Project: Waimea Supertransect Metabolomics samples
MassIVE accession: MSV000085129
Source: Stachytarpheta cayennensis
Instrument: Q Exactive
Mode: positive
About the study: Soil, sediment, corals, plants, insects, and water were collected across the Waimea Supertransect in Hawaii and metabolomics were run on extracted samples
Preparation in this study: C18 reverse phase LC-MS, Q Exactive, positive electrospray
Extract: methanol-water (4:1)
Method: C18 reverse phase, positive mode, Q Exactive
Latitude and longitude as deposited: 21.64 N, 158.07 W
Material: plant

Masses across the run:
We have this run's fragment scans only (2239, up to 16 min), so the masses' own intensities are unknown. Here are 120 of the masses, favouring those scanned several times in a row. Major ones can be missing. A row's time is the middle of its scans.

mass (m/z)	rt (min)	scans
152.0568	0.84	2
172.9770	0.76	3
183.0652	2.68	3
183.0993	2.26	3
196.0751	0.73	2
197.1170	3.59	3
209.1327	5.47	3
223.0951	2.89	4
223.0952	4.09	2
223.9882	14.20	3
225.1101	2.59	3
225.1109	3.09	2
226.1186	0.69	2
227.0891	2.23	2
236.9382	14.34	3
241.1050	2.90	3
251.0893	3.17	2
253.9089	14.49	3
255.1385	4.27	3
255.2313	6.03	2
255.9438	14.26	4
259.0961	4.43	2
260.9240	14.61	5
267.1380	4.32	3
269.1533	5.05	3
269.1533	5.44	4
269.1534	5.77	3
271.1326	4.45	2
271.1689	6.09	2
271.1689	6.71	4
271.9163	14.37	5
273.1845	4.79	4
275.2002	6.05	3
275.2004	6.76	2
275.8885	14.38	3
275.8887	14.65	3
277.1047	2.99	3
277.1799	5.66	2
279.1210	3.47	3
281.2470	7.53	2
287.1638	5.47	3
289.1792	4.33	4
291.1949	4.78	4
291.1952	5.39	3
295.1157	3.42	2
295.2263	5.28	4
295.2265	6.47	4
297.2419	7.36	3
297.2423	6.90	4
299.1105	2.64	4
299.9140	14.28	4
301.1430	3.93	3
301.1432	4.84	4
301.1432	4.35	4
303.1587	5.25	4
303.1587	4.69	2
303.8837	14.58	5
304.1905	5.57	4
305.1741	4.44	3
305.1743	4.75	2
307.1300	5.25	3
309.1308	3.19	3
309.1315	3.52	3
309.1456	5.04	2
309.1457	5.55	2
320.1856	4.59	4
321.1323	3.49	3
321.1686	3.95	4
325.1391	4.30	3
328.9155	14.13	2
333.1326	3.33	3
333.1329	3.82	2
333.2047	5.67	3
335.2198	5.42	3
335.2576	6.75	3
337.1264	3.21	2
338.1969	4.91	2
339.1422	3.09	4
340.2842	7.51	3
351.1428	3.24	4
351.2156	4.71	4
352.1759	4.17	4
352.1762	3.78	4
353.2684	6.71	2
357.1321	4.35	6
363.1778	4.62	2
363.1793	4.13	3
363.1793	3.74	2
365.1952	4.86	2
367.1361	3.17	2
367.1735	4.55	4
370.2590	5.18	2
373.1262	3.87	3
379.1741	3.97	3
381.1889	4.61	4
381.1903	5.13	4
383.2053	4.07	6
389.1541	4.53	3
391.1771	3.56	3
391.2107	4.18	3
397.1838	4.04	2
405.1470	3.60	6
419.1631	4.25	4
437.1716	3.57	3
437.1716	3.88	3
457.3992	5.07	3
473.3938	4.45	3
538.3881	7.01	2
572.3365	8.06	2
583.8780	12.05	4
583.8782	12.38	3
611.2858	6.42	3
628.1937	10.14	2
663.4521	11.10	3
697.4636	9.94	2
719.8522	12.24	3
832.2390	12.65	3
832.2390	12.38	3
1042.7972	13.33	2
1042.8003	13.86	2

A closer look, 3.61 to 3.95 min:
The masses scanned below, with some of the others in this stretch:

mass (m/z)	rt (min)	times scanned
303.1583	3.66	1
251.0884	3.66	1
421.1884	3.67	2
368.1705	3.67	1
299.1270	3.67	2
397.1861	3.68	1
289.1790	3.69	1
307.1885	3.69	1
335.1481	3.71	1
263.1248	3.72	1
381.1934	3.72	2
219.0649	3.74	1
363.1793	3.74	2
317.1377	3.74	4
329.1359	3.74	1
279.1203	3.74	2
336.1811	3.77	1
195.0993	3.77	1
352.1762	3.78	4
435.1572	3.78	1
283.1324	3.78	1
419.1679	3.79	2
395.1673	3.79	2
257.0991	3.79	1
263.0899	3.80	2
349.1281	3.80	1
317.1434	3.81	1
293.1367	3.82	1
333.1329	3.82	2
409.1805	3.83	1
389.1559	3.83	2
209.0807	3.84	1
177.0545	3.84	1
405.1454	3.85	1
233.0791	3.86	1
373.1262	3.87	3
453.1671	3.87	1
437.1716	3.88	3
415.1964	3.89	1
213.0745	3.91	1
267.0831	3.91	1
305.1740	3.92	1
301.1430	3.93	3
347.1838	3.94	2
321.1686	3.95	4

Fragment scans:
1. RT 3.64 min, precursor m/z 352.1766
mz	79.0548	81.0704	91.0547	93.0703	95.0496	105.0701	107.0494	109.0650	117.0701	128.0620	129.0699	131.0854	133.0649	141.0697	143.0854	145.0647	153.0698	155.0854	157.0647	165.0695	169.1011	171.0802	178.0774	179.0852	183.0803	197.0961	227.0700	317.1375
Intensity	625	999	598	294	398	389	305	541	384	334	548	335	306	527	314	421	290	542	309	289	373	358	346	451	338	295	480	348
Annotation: Tentative composition C18H26NO6+. This spectrum alone may not be enough to confirm it. (p = 0.51).
Fragment ions:
- m/z 79.0548 C6H7+
- m/z 81.0704 C6H9+
- m/z 91.0547 C7H7+
- m/z 93.0703 C7H9+
- m/z 95.0496 C6H7O+
- m/z 105.0701 C8H9+
- m/z 107.0494 C7H7O+
- m/z 109.0650 C7H9O+
- m/z 117.0701 C9H9+
- m/z 128.0620 C10H8+•
- m/z 129.0699 C10H9+
- m/z 131.0854 C10H11+
- m/z 133.0649 C9H9O+
- m/z 141.0697 C11H9+
- m/z 143.0854 C11H11+
- m/z 145.0647 C10H9O+
- m/z 153.0698 C12H9+
- m/z 155.0854 C12H11+
- m/z 157.0647 C11H9O+
- m/z 165.0695 C13H9+
- m/z 169.1011 C13H13+
- m/z 171.0802 C12H11O+
- m/z 178.0774 C14H10+•
- m/z 179.0852 C14H11+
- m/z 183.0803 C13H11O+
- m/z 317.1375 C18H21O5+ (loss of H2O + NH3)

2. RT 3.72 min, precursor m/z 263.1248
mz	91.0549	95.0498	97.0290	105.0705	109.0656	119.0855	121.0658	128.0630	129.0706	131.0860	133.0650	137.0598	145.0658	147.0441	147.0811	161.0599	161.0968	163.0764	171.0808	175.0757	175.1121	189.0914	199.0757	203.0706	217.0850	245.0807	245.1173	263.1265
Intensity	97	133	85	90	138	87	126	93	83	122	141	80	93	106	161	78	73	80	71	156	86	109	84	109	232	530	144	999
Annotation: Likely formula C13H20O4 ([M+Na]+, ion C13H20NaO4+). Another ion of the same compound would help confirm this. (p = 0.85).
Fragment ions:
- m/z 91.0549 C7H7+
- m/z 95.0498 C6H7O+
- m/z 97.0290 C5H5O2+
- m/z 105.0705 C8H9+
- m/z 109.0656 C7H9O+
- m/z 119.0855 C9H11+
- m/z 121.0658 C8H9O+
- m/z 128.0630 C10H8+•
- m/z 129.0706 C10H9+
- m/z 131.0860 C10H11+
- m/z 133.0650 C9H9O+
- m/z 137.0598 C8H9O2+
- m/z 145.0658 C10H9O+
- m/z 147.0811 C10H11O+
- m/z 161.0599 C10H9O2+
- m/z 161.0968 C11H13O+
- m/z 163.0764 C10H11O2+
- m/z 171.0808 C12H11O+
- m/z 175.0757 C11H11O2+
- m/z 175.1121 C12H15O+
- m/z 189.0914 C12H13O2+
- m/z 217.0850 C11H14NaO3+ (loss of C2H6O)
- m/z 263.1265 C13H20NaO4+ (precursor)

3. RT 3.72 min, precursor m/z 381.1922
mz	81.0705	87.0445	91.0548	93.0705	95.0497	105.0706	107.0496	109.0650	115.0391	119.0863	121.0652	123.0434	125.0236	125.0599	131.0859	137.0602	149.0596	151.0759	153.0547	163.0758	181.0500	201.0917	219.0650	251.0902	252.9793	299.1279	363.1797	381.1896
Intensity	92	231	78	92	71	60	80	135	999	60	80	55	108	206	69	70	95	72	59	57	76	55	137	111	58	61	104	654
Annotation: Candidate ion formulas, none certain: C20H29O7+ 0.60. Top candidate: [M+H]+ of C20H28O7. Assuming C20H29O7+: fragments: 363.1797 C20H27O6+, 299.1279 C18H19O4+, 219.0650 C12H11O4+, 201.0917 C13H13O2+, 181.0500 C9H9O4+, 163.0758 C10H11O2+, 153.0547 C8H9O3+, 151.0759 C9H11O2+, 149.0596 C9H9O2+, 137.0602 C8H9O2+, 131.0859 C10H11+, 125.0599 C7H9O2+, 125.0236 C6H5O3+, 123.0434 C7H7O2+, 121.0652 C8H9O+, 119.0863 C9H11+, 115.0391 C5H7O3+, 109.0650 C7H9O+, 107.0496 C7H7O+, 105.0706 C8H9+, 95.0497 C6H7O+, 93.0705 C7H9+, 91.0548 C7H7+, 87.0445 C4H7O2+, 81.0705 C6H9+. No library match.

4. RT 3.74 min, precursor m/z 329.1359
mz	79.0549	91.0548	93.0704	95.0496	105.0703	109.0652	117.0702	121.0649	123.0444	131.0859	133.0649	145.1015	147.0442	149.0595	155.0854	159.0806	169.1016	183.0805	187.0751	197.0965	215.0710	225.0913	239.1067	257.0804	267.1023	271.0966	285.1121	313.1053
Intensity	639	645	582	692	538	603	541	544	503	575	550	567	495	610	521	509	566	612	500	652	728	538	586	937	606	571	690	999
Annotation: Tentative composition C17H22NaO5+. (p = 0.83).
Fragment ions:
- m/z 79.0549 C6H7+
- m/z 91.0548 C7H7+
- m/z 93.0704 C7H9+
- m/z 95.0496 C6H7O+
- m/z 105.0703 C8H9+
- m/z 109.0652 C7H9O+
- m/z 117.0702 C9H9+
- m/z 121.0649 C8H9O+
- m/z 123.0444 C7H7O2+
- m/z 131.0859 C10H11+
- m/z 133.0649 C9H9O+
- m/z 145.1015 C11H13+
- m/z 147.0442 C9H7O2+
- m/z 149.0595 C9H9O2+
- m/z 155.0854 C12H11+
- m/z 159.0806 C11H11O+
- m/z 169.1016 C13H13+
- m/z 183.0805 C13H11O+
- m/z 187.0751 C12H11O2+
- m/z 197.0965 C14H13O+
- m/z 215.0710 C13H11O3+
- m/z 225.0913 C15H13O2+
- m/z 239.1067 C16H15O2+
- m/z 313.1053 C16H18NaO5+ (loss of CH4)

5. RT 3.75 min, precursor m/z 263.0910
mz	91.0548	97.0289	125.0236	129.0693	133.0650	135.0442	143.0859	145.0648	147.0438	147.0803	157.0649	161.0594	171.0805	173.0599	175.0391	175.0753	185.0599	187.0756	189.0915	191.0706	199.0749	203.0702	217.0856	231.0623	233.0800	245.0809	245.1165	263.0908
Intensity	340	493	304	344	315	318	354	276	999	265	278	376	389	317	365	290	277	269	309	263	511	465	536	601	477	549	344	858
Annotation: Composition C14H15O5+; not identified further. (p = 0.97).
Fragment ions:
- m/z 91.0548 C7H7+
- m/z 97.0289 C5H5O2+
- m/z 125.0236 C6H5O3+
- m/z 129.0693 C10H9+
- m/z 133.0650 C9H9O+
- m/z 135.0442 C8H7O2+
- m/z 143.0859 C11H11+
- m/z 145.0648 C10H9O+
- m/z 147.0438 C9H7O2+
- m/z 147.0803 C10H11O+
- m/z 157.0649 C11H9O+
- m/z 161.0594 C10H9O2+
- m/z 171.0805 C12H11O+ (loss of C2H4O4)
- m/z 173.0599 C11H9O2+ (loss of C3H6O3)
- m/z 175.0391 C10H7O3+ (loss of C4H8O2)
- m/z 175.0753 C11H11O2+ (loss of C3H4O3)
- m/z 185.0599 C12H9O2+ (loss of C2H6O3)
- m/z 187.0756 C12H11O2+ (loss of C2H4O3)
- m/z 189.0915 C12H13O2+ (loss of C2H2O3)
- m/z 191.0706 C11H11O3+ (loss of C3H4O2)
- m/z 199.0749 C13H11O2+ (loss of CH2O2 + H2O)
- m/z 203.0702 C12H11O3+ (loss of C2H4O2)
- m/z 217.0856 C13H13O3+ (loss of CH2O2)
- m/z 233.0800 C13H13O4+ (loss of CH2O)
- m/z 245.0809 C14H13O4+ (loss of H2O)
- m/z 263.0908 C14H15O5+ (precursor)

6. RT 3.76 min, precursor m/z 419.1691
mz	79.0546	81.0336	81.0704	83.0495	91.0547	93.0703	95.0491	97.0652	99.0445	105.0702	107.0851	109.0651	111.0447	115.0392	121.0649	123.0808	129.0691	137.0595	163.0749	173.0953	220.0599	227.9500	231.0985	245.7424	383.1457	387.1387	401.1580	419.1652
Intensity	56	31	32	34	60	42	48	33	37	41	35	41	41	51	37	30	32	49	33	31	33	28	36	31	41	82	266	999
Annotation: Precursor loses H2O to 401.1580. By mass alone: 123.0808 C8H11O+, 115.0392 C5H7O3+, 111.0447 C6H7O2+, 109.0651 C7H9O+, 107.0851 C8H11+, 105.0702 C8H9+, 99.0445 C5H7O2+, 97.0652 C6H9O+, 93.0703 C7H9+, 91.0547 C7H7+, 83.0495 C5H7O+, 81.0704 C6H9+, 79.0546 C6H7+. Formula: undetermined. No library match.

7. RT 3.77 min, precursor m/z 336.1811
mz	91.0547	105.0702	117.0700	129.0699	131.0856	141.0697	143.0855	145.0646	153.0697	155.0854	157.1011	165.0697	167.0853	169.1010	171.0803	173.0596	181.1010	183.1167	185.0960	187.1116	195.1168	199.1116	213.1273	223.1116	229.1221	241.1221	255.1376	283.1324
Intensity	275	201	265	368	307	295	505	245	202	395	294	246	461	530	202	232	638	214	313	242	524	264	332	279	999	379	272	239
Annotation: Likely calcium adduct ion: CaC14H32O6+. (p = 0.56)

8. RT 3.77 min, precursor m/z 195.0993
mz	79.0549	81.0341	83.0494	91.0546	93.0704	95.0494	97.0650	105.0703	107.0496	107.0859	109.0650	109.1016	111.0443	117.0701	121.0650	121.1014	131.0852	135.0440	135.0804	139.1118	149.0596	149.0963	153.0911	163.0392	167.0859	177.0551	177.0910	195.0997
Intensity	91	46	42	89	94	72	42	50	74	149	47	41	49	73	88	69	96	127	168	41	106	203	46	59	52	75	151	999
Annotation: Tentative composition C9H16NaO3+. (p = 0.59).
Fragment ions:
- m/z 79.0549 C6H7+
- m/z 81.0341 C5H5O+
- m/z 83.0494 C5H7O+
- m/z 91.0546 C7H7+
- m/z 93.0704 C7H9+
- m/z 95.0494 C6H7O+
- m/z 97.0650 C6H9O+ (loss of C3H7NaO2)
- m/z 105.0703 C8H9+
- m/z 107.0496 C7H7O+
- m/z 107.0859 C8H11+
- m/z 109.0650 C7H9O+
- m/z 109.1016 C8H13+ (loss of CH3NaO3)
- m/z 111.0443 C6H7O2+
- m/z 117.0701 C9H9+
- m/z 121.0650 C8H9O+
- m/z 121.1014 C9H13+
- m/z 135.0804 C9H11O+
- m/z 153.0911 C9H13O2+
- m/z 195.0997 C9H16NaO3+ (precursor)

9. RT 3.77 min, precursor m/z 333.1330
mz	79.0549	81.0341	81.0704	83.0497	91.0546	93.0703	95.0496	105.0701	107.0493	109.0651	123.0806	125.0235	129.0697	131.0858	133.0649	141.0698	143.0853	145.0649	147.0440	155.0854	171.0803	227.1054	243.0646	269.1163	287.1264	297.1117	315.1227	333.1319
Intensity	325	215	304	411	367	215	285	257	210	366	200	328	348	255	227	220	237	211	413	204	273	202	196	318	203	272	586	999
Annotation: Composition C18H21O6+; not identified further. (p = 1.00).
Fragment ions:
- m/z 79.0549 C6H7+
- m/z 81.0341 C5H5O+
- m/z 81.0704 C6H9+
- m/z 83.0497 C5H7O+
- m/z 91.0546 C7H7+
- m/z 93.0703 C7H9+
- m/z 95.0496 C6H7O+
- m/z 105.0701 C8H9+
- m/z 107.0493 C7H7O+
- m/z 109.0651 C7H9O+
- m/z 123.0806 C8H11O+
- m/z 125.0235 C6H5O3+
- m/z 129.0697 C10H9+
- m/z 131.0858 C10H11+
- m/z 133.0649 C9H9O+
- m/z 141.0698 C11H9+
- m/z 143.0853 C11H11+
- m/z 145.0649 C10H9O+
- m/z 147.0440 C9H7O2+
- m/z 155.0854 C12H11+
- m/z 171.0803 C12H11O+
- m/z 243.0646 C14H11O4+ (loss of C4H10O2)
- m/z 269.1163 C17H17O3+ (loss of CH2O2 + H2O)
- m/z 297.1117 C18H17O4+ (loss of 2 H2O)
- m/z 315.1227 C18H19O5+ (loss of H2O)
- m/z 333.1319 C18H21O6+ (precursor)

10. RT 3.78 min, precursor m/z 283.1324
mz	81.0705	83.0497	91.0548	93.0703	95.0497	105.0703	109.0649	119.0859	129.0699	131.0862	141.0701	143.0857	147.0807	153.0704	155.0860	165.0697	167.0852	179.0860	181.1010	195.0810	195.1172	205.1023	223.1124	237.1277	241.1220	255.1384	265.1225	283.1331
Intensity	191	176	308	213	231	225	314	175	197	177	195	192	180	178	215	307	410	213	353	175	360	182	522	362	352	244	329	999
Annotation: Composition C18H19O3+; not identified further. (p = 0.99).
Fragment ions:
- m/z 81.0705 C6H9+
- m/z 83.0497 C5H7O+
- m/z 91.0548 C7H7+
- m/z 93.0703 C7H9+
- m/z 95.0497 C6H7O+
- m/z 105.0703 C8H9+
- m/z 109.0649 C7H9O+
- m/z 119.0859 C9H11+
- m/z 129.0699 C10H9+
- m/z 131.0862 C10H11+
- m/z 141.0701 C11H9+
- m/z 143.0857 C11H11+
- m/z 147.0807 C10H11O+
- m/z 153.0704 C12H9+
- m/z 155.0860 C12H11+
- m/z 165.0697 C13H9+
- m/z 167.0852 C13H11+
- m/z 179.0860 C14H11+
- m/z 181.1010 C14H13+
- m/z 195.0810 C14H11O+ (loss of C4H8O2)
- m/z 195.1172 C15H15+ (loss of C3H4O3)
- m/z 205.1023 C16H13+ (loss of C2H6O3)
- m/z 223.1124 C16H15O+ (loss of C2H4O2)
- m/z 237.1277 C17H17O+ (loss of CH2O2)
- m/z 241.1220 C16H17O2+ (loss of C2H2O)
- m/z 255.1384 C17H19O2+ (loss of CO)
- m/z 265.1225 C18H17O2+ (loss of H2O)
- m/z 283.1331 C18H19O3+ (precursor)

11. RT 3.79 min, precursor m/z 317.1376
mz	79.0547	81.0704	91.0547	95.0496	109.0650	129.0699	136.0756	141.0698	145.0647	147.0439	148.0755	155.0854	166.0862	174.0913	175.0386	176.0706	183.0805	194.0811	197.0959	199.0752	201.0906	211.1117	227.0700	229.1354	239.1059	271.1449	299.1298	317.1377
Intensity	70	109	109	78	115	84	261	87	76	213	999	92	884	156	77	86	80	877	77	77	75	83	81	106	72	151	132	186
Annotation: Composition C18H21O5+; not identified further. A better scan would help confirm this. Some main peaks are unassigned, so the spectrum may be mixed.

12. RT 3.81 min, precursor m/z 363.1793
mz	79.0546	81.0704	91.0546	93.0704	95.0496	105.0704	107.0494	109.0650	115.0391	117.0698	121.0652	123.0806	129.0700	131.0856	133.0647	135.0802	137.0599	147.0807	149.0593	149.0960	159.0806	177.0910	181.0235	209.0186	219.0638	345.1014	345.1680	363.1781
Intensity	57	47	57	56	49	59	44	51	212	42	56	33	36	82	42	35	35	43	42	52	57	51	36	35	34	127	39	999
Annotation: By mass alone: 131.0856 C10H11+, 129.0700 C10H9+, 121.0652 C8H9O+, 117.0698 C9H9+, 115.0391 C5H7O3+, 105.0704 C8H9+, 95.0496 C6H7O+, 93.0704 C7H9+, 91.0546 C7H7+, 81.0704 C6H9+, 79.0546 C6H7+. Formula: undetermined. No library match.

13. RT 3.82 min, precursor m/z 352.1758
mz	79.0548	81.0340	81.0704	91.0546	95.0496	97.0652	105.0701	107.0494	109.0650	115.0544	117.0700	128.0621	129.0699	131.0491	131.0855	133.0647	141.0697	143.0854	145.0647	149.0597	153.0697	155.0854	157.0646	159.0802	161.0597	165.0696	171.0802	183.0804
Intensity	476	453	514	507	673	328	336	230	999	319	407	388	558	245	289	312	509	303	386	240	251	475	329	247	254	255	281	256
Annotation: Tentative composition C18H26NO6+. This spectrum alone may not be enough to confirm it. (p = 0.68).
Fragment ions:
- m/z 79.0548 C6H7+
- m/z 81.0340 C5H5O+
- m/z 81.0704 C6H9+
- m/z 91.0546 C7H7+
- m/z 95.0496 C6H7O+
- m/z 97.0652 C6H9O+
- m/z 105.0701 C8H9+
- m/z 107.0494 C7H7O+
- m/z 109.0650 C7H9O+
- m/z 115.0544 C9H7+
- m/z 117.0700 C9H9+
- m/z 128.0621 C10H8+•
- m/z 129.0699 C10H9+
- m/z 131.0491 C9H7O+
- m/z 131.0855 C10H11+
- m/z 133.0647 C9H9O+
- m/z 141.0697 C11H9+
- m/z 143.0854 C11H11+
- m/z 145.0647 C10H9O+
- m/z 149.0597 C9H9O2+
- m/z 153.0697 C12H9+
- m/z 155.0854 C12H11+
- m/z 157.0646 C11H9O+
- m/z 159.0802 C11H11O+
- m/z 161.0597 C10H9O2+
- m/z 165.0696 C13H9+
- m/z 171.0802 C12H11O+
- m/z 183.0804 C13H11O+

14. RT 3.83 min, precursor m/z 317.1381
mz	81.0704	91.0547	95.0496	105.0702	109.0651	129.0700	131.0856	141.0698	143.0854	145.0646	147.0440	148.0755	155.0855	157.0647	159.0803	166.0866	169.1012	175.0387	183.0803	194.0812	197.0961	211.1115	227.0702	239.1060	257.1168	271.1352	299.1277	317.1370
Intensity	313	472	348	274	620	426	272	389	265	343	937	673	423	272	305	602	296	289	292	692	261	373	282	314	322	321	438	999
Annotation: Composition C18H21O5+; not identified further. (p = 1.00).
Fragment ions:
- m/z 81.0704 C6H9+
- m/z 91.0547 C7H7+
- m/z 95.0496 C6H7O+
- m/z 105.0702 C8H9+
- m/z 109.0651 C7H9O+
- m/z 129.0700 C10H9+
- m/z 131.0856 C10H11+
- m/z 141.0698 C11H9+
- m/z 143.0854 C11H11+
- m/z 145.0646 C10H9O+
- m/z 147.0440 C9H7O2+
- m/z 155.0855 C12H11+
- m/z 157.0647 C11H9O+
- m/z 159.0803 C11H11O+
- m/z 169.1012 C13H13+
- m/z 175.0387 C10H7O3+
- m/z 183.0803 C13H11O+
- m/z 197.0961 C14H13O+
- m/z 211.1115 C15H15O+
- m/z 227.0702 C14H11O3+ (loss of C4H10O2)
- m/z 239.1060 C16H15O2+ (loss of C2H6O3)
- m/z 257.1168 C16H17O3+ (loss of C2H4O2)
- m/z 299.1277 C18H19O4+ (loss of H2O)
- m/z 317.1370 C18H21O5+ (precursor)

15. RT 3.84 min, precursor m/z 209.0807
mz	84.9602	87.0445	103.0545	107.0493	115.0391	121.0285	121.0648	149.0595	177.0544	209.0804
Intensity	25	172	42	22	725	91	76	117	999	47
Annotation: Composition C11H13O4+; not identified further. (p = 1.00).
Fragment ions:
- m/z 87.0445 C4H7O2+
- m/z 103.0545 C8H7+
- m/z 115.0391 C5H7O3+ (loss of C6H6O)
- m/z 121.0285 C7H5O2+ (loss of C4H8O2)
- m/z 121.0648 C8H9O+ (loss of C3H4O3)
- m/z 149.0595 C9H9O2+ (loss of C2H4O2)
- m/z 177.0544 C10H9O3+ (loss of CH4O)
- m/z 209.0804 C11H13O4+ (precursor)

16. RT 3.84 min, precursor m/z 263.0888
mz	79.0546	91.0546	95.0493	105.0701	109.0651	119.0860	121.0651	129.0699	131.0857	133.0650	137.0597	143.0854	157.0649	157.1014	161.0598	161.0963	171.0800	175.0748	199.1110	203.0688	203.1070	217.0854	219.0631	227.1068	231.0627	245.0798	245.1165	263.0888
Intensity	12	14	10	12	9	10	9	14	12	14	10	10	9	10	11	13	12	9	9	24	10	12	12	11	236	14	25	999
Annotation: Likely formula C12H16O5 ([M+Na]+, ion C12H16NaO5+). (p = 0.98).
Fragment ions:
- m/z 79.0546 C6H7+
- m/z 91.0546 C7H7+
- m/z 95.0493 C6H7O+
- m/z 105.0701 C8H9+
- m/z 119.0860 C9H11+
- m/z 129.0699 C10H9+
- m/z 131.0857 C10H11+
- m/z 133.0650 C9H9O+
- m/z 137.0597 C8H9O2+
- m/z 143.0854 C11H11+
- m/z 161.0598 C10H9O2+
- m/z 161.0963 C11H13O+
- m/z 171.0800 C12H11O+
- m/z 203.0688 C10H12NaO3+ (loss of C2H4O2)
- m/z 219.0631 C10H12NaO4+ (loss of C2H4O)
- m/z 231.0627 C11H12NaO4+ (loss of CH4O)
- m/z 245.0798 C12H14NaO4+ (loss of H2O)
- m/z 263.0888 C12H16NaO5+ (precursor)

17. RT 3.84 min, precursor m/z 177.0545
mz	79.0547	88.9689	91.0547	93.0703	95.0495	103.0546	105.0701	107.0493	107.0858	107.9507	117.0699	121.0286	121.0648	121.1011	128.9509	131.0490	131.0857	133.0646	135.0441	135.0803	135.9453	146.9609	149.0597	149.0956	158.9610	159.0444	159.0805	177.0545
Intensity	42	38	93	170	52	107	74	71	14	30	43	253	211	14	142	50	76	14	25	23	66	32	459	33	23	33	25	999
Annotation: Composition C10H9O3+; not identified further. (p = 1.00).
Fragment ions:
- m/z 79.0547 C6H7+ (loss of C4H2O3)
- m/z 91.0547 C7H7+ (loss of C3H2O3)
- m/z 93.0703 C7H9+ (loss of C3O3)
- m/z 95.0495 C6H7O+ (loss of C4H2O2)
- m/z 103.0546 C8H7+ (loss of C2H2O3)
- m/z 105.0701 C8H9+ (loss of C2O3)
- m/z 107.0493 C7H7O+ (loss of C3H2O2)
- m/z 121.0286 C7H5O2+ (loss of C3H4O)
- m/z 121.0648 C8H9O+ (loss of C2O2)
- m/z 131.0490 C9H7O+ (loss of CH2O2)
- m/z 135.0441 C8H7O2+ (loss of C2H2O)
- m/z 149.0597 C9H9O2+ (loss of CO)
- m/z 159.0444 C10H7O2+ (loss of H2O)
- m/z 177.0545 C10H9O3+ (precursor)

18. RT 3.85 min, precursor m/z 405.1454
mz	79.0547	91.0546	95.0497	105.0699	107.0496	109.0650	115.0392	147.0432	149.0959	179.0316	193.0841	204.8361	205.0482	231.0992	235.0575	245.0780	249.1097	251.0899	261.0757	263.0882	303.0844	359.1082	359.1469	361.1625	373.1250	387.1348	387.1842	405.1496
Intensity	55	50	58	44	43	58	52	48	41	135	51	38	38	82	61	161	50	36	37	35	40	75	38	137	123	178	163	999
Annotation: Precursor loses H2O to 387.1348. By mass alone: 115.0392 C5H7O3+, 107.0496 C7H7O+, 105.0699 C8H9+, 95.0497 C6H7O+, 91.0546 C7H7+, 79.0547 C6H7+. Formula: undetermined. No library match.

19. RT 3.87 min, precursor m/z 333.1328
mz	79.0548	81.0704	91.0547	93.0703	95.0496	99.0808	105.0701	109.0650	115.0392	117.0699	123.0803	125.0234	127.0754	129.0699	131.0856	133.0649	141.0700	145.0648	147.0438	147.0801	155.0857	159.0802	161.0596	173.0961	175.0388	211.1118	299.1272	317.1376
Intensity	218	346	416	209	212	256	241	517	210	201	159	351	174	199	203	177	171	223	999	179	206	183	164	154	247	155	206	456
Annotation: Likely formula C18H20O6 ([M+H]+, ion C18H21O6+). (p = 0.90).
Structure candidates for C18H20O6 [M+H]+, most likely first:
- 44% Oxirapentyn, C=C(C)C#CC12OC1C1OC(C)(C)C(OC(C)=O)CC13OC3C2=O
- 9% Monocillin III, CC1CC2OC2CCC=CC(=O)Cc2cc(O)cc(O)c2C(=O)O1
- 47% something else
Fragment ions:
- m/z 79.0548 C6H7+
- m/z 81.0704 C6H9+
- m/z 91.0547 C7H7+
- m/z 93.0703 C7H9+
- m/z 95.0496 C6H7O+
- m/z 99.0808 C6H11O+
- m/z 105.0701 C8H9+
- m/z 109.0650 C7H9O+
- m/z 115.0392 C5H7O3+
- m/z 117.0699 C9H9+
- m/z 123.0803 C8H11O+
- m/z 125.0234 C6H5O3+
- m/z 127.0754 C7H11O2+
- m/z 129.0699 C10H9+
- m/z 131.0856 C10H11+
- m/z 133.0649 C9H9O+
- m/z 141.0700 C11H9+
- m/z 145.0648 C10H9O+
- m/z 147.0438 C9H7O2+
- m/z 147.0801 C10H11O+
- m/z 155.0857 C12H11+
- m/z 159.0802 C11H11O+
- m/z 161.0596 C10H9O2+
- m/z 173.0961 C12H13O+
- m/z 175.0388 C10H7O3+
- m/z 211.1118 C15H15O+

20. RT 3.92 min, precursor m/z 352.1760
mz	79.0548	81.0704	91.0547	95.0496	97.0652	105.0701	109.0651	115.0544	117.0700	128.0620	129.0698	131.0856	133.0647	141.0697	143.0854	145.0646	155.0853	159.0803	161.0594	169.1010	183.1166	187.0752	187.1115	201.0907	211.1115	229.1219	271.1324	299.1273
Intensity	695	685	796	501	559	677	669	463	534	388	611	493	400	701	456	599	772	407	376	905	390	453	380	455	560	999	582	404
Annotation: Likely formula C18H22O6 ([M+NH4]+, ion C18H26NO6+). (p = 0.79).
Fragment ions:
- m/z 79.0548 C6H7+
- m/z 81.0704 C6H9+
- m/z 91.0547 C7H7+
- m/z 95.0496 C6H7O+
- m/z 97.0652 C6H9O+
- m/z 105.0701 C8H9+
- m/z 109.0651 C7H9O+
- m/z 115.0544 C9H7+
- m/z 117.0700 C9H9+
- m/z 128.0620 C10H8+•
- m/z 129.0698 C10H9+
- m/z 131.0856 C10H11+
- m/z 133.0647 C9H9O+
- m/z 141.0697 C11H9+
- m/z 143.0854 C11H11+
- m/z 145.0646 C10H9O+
- m/z 155.0853 C12H11+
- m/z 159.0803 C11H11O+
- m/z 161.0594 C10H9O2+
- m/z 169.1010 C13H13+
- m/z 183.1166 C14H15+
- m/z 187.0752 C12H11O2+
- m/z 187.1115 C13H15O+
- m/z 201.0907 C13H13O2+
- m/z 211.1115 C15H15O+
- m/z 229.1219 C15H17O2+
- m/z 271.1324 C17H19O3+
- m/z 299.1273 C18H19O4+ (loss of 2 H2O + NH3)

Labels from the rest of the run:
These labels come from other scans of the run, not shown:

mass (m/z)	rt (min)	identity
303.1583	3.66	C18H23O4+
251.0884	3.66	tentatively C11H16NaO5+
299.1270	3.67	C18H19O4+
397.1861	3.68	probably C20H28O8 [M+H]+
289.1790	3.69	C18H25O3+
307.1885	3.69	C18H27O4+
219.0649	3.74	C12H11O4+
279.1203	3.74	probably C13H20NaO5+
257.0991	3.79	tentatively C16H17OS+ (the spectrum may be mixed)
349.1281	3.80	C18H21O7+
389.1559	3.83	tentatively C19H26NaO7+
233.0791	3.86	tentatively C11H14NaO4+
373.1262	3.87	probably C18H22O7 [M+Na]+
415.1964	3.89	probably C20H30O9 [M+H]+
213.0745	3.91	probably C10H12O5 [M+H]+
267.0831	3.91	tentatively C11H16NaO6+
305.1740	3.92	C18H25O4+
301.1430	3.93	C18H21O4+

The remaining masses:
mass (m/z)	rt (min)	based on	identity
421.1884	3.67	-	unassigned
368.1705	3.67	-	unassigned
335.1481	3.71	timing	probably [M+H]+ of the molecule that gives 352.1762 (C18H22O6)
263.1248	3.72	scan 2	probably C13H20O4 [M+Na]+
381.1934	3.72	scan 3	unassigned
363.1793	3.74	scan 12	unassigned
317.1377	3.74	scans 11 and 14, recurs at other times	probably C18H21O5+ (the spectrum may be mixed) (perhaps background, or a peak's tail)
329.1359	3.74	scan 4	tentatively C17H22NaO5+
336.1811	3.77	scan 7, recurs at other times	probably a calcium adduct ion (perhaps background, or a peak's tail)
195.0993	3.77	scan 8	tentatively C9H16NaO3+
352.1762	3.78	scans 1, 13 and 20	probably C18H22O6 [M+NH4]+
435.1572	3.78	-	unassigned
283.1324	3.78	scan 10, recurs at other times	C18H19O3+ (perhaps background, or a peak's tail)
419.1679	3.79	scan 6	unassigned
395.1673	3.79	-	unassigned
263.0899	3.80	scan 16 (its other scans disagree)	probably C12H16O5 [M+Na]+
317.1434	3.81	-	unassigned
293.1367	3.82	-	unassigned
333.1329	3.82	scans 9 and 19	probably C18H20O6 [M+H]+
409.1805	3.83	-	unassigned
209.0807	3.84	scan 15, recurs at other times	C11H13O4+ (perhaps background, or a peak's tail)
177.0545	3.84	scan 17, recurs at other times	C10H9O3+ (perhaps background, or a peak's tail)
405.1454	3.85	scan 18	unassigned
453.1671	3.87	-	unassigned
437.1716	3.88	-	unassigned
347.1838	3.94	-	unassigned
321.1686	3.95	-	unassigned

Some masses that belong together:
- At 3.78 min, 2 masses probably come from one molecule, C18H22O6: 352.1762 [M+NH4]+ and 335.1481 [M+H]+.